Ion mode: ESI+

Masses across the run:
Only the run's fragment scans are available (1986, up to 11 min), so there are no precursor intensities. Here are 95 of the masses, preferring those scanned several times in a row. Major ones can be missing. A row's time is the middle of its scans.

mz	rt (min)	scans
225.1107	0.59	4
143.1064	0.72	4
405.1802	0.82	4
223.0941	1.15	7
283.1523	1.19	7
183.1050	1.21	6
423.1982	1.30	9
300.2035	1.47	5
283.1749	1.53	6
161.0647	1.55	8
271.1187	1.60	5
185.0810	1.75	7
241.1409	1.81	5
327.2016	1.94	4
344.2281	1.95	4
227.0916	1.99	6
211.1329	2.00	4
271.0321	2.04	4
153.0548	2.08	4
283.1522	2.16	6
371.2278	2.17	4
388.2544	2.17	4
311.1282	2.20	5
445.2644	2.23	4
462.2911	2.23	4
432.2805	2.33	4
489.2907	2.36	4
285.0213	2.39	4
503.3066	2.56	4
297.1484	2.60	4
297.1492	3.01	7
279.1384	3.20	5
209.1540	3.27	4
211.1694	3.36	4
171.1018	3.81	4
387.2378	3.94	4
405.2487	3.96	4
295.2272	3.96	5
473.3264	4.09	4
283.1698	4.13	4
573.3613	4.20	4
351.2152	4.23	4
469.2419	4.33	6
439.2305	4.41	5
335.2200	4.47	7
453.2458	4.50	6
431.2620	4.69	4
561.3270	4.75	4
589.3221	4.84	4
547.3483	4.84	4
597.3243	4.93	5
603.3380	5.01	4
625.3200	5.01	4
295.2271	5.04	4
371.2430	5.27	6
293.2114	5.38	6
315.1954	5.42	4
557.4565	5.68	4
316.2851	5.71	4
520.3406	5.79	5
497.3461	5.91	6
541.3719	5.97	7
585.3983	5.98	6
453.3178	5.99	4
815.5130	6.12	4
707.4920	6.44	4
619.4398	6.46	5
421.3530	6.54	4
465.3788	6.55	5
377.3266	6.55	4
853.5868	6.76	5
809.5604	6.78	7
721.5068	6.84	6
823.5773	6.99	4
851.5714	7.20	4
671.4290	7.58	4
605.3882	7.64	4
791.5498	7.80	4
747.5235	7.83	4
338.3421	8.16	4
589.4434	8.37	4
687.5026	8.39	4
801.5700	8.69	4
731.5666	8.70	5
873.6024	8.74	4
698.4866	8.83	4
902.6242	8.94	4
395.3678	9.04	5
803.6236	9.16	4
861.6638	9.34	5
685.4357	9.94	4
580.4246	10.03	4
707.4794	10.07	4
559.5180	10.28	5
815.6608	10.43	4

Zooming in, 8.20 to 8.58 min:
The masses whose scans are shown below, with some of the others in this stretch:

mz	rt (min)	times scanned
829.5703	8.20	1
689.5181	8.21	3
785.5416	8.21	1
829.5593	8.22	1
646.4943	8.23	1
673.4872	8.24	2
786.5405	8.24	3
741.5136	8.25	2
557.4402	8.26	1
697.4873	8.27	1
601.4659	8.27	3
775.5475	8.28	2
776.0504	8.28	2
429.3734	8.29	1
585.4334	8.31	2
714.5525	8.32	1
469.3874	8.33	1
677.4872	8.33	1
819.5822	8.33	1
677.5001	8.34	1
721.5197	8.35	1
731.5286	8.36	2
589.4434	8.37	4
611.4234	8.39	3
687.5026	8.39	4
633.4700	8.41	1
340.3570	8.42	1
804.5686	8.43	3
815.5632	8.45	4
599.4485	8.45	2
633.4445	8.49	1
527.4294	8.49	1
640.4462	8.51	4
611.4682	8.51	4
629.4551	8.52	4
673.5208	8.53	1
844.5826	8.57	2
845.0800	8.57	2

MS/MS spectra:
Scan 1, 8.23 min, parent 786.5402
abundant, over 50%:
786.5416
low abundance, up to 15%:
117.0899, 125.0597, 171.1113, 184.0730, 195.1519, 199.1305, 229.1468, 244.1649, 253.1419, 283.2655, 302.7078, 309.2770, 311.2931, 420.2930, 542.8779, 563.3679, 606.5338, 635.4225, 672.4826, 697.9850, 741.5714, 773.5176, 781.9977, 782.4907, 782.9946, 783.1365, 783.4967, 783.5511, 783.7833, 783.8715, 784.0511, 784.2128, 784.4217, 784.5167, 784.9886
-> Best ion formula, uncertain: C46H77NO7P+. A better scan would help confirm this.

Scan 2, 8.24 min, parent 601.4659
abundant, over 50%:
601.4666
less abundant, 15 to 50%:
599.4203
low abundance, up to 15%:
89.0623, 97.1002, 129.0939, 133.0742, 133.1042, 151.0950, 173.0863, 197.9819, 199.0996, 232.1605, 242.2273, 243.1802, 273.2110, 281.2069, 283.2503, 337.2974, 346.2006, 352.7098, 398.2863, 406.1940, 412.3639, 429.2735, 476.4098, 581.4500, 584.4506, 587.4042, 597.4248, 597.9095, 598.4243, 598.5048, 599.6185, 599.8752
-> Best ion formula, uncertain: C32H66NaO8+. This ion alone may not settle the call.

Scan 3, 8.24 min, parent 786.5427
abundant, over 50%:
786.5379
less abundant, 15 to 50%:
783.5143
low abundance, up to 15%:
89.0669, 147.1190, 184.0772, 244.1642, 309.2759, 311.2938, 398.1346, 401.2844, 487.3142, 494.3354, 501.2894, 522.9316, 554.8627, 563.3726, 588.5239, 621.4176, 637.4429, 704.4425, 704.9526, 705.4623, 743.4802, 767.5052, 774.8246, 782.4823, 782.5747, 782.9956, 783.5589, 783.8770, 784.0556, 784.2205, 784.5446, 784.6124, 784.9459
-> Best ion formula, uncertain: C46H77NO7P+. A better scan would help confirm this.

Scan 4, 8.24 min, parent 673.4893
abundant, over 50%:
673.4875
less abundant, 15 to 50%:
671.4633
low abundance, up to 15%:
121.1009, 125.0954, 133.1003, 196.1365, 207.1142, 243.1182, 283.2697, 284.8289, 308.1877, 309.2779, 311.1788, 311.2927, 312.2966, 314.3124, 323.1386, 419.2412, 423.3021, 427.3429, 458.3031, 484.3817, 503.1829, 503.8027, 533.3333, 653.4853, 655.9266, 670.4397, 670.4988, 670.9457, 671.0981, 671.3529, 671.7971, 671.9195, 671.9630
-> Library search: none. No formula scored well. Low-mass fragments fit 133.1003 C10H13+, 121.1009 C9H13+.

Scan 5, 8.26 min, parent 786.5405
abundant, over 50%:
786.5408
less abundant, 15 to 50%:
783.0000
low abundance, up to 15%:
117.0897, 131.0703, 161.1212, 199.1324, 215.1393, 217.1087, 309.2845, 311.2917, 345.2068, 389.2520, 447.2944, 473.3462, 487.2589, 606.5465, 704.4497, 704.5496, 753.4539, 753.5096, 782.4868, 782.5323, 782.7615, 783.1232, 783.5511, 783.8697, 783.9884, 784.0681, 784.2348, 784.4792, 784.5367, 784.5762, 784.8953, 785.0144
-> Best ion formula, uncertain: C46H77NO7P+. A better scan would help confirm this.

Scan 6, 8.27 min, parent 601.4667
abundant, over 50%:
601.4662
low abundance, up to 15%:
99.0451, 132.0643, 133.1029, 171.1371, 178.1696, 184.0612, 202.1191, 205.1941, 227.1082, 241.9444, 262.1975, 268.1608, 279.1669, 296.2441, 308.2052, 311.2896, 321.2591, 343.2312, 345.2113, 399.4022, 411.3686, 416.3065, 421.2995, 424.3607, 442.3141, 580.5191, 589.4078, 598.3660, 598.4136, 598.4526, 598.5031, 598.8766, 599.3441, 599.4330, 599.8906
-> Best ion formula, uncertain: C32H66NaO8+. This ion alone may not settle the call.

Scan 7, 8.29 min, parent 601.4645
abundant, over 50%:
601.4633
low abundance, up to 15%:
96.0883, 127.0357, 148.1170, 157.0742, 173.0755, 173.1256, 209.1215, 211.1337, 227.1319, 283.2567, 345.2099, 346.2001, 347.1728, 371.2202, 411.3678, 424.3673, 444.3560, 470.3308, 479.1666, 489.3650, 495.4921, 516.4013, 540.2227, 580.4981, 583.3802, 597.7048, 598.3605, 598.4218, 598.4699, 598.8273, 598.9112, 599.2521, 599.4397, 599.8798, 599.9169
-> Composition C32H66NaO8+; not identified further. This ion alone may not settle the call.

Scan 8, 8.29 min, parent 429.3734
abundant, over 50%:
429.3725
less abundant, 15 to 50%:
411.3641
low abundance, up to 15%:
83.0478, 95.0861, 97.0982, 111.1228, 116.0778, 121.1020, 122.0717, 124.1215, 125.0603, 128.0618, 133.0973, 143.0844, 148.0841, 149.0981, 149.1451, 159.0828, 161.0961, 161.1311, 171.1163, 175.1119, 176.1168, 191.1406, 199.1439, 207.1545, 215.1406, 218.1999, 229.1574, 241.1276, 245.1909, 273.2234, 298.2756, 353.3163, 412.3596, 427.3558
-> Composition C29H49O2+; not identified further. A better scan would help confirm this.

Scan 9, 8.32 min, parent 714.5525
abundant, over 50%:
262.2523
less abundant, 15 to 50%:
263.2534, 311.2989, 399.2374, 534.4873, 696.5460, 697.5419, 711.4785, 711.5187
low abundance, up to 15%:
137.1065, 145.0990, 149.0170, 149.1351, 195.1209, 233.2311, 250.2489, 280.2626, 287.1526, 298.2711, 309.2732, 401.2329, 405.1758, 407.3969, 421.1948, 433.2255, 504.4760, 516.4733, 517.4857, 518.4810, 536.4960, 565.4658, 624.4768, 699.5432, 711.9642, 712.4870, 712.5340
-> Probably HexCer 34:2;O3, C40H75NO9, as [M+H]+.

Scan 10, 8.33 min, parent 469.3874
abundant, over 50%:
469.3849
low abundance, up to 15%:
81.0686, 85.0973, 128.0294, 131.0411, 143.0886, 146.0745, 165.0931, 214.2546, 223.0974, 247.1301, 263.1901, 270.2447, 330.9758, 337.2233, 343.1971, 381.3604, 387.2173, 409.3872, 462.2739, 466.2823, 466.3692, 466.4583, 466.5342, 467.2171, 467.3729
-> Best ion formula, uncertain: C26H54NaO5+. This ion alone may not settle the call.

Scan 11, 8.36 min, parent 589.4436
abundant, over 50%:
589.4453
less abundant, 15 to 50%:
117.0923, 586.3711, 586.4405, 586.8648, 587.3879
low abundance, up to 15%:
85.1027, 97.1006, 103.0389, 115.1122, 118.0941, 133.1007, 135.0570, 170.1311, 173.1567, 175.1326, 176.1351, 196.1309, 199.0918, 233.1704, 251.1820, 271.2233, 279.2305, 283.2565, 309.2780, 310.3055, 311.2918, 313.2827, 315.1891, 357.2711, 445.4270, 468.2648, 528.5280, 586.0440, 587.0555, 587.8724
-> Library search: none. No formula scored well. Low-mass fragments fit 133.1007 C10H13+, 115.1122 C7H15O+, 103.0389 C4H7O3+, 97.1006 C7H13+.

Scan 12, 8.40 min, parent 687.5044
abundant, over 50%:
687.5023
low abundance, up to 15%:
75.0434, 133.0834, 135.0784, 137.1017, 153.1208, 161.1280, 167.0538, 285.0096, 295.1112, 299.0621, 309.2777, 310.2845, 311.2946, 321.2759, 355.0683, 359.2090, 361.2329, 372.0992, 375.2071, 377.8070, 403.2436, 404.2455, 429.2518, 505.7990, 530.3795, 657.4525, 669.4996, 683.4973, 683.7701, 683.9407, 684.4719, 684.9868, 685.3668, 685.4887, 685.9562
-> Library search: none. No formula scored well. Low-mass fragments fit 161.1280 C7H17N2O2+, 75.0434 C3H7O2+.

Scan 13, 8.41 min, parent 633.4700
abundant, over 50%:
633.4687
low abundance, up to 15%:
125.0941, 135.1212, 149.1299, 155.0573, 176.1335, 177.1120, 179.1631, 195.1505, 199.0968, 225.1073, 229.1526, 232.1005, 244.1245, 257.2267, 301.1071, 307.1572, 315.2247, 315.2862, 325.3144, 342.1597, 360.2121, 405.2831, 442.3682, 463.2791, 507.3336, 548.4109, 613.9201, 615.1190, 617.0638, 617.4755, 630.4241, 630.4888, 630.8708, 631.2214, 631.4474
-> Best ion formula, uncertain: C38H65O7+. A better scan would help confirm this.

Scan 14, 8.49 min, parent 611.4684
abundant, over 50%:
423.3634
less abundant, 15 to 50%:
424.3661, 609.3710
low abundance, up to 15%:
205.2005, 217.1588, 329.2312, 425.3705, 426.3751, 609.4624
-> Best ion formula, uncertain: C39H63O5+. A better scan would help confirm this.

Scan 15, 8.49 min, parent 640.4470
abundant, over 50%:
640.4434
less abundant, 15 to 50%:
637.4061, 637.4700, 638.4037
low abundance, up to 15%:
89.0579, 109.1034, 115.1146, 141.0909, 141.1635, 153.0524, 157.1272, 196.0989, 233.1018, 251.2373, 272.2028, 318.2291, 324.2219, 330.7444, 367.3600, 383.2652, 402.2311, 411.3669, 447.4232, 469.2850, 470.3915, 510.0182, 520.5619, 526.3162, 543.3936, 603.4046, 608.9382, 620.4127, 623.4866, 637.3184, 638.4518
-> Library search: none. No formula scored well. Low-mass fragments fit 141.1635 C10H21+, 141.0909 C8H13O2+.

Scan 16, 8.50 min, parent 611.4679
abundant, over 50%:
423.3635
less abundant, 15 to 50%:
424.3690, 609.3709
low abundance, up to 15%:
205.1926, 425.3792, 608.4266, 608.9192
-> Best ion formula, uncertain: C39H63O5+. A better scan would help confirm this.

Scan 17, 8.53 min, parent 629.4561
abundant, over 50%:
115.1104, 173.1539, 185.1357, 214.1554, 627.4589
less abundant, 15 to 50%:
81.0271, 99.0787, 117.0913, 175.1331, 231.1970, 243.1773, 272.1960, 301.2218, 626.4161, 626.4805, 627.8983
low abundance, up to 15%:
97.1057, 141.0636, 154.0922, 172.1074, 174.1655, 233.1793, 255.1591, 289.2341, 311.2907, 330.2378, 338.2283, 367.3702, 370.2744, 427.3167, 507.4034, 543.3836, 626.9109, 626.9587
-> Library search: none. No formula scored well. Low-mass fragments fit 173.1539 C10H21O2+, 172.1074 C7H14N3O2+, 117.0913 C6H13O2+.

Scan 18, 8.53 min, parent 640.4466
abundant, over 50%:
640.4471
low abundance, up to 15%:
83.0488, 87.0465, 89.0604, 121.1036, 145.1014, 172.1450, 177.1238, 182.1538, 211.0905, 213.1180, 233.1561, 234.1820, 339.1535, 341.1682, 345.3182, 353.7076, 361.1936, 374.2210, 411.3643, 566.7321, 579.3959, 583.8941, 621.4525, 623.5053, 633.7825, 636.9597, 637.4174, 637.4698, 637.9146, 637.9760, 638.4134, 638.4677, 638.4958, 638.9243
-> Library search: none. No formula scored well. Low-mass fragments fit 145.1014 C11H13+, 83.0488 C5H7O+.

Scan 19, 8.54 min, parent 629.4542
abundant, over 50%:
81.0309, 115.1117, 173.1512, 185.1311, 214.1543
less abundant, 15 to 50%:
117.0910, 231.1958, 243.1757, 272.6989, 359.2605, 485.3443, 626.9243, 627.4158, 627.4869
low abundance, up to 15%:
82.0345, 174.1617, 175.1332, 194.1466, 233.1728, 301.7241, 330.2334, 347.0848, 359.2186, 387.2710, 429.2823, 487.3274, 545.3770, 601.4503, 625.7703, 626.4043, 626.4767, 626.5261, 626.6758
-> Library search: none. No formula scored well. Low-mass fragments fit 117.0910 C6H13O2+, 115.1117 C7H15O+.

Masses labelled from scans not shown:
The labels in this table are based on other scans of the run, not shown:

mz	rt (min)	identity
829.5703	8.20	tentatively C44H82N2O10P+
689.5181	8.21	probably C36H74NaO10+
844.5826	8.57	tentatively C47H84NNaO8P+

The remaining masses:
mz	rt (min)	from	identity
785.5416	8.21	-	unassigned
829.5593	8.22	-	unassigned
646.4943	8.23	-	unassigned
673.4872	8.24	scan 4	unassigned
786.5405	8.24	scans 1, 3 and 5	tentatively C46H77NO7P+
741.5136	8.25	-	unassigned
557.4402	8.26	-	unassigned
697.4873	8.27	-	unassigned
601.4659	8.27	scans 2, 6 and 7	tentatively C32H66NaO8+
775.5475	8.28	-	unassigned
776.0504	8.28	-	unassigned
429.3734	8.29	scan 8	probably C29H49O2+
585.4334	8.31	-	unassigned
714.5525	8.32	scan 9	likely HexCer 34:2;O3, C40H75NO9 [M+H]+
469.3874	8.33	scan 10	tentatively C26H54NaO5+
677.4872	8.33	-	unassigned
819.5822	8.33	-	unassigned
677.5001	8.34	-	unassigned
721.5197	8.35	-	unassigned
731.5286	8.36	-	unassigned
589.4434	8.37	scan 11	unassigned
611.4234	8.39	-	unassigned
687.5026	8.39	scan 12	unassigned
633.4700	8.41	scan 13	tentatively C38H65O7+
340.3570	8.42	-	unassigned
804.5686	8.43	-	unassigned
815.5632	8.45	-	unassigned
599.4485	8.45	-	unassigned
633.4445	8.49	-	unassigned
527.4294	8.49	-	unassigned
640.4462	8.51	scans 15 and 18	unassigned
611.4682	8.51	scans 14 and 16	tentatively C39H63O5+
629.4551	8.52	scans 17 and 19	unassigned
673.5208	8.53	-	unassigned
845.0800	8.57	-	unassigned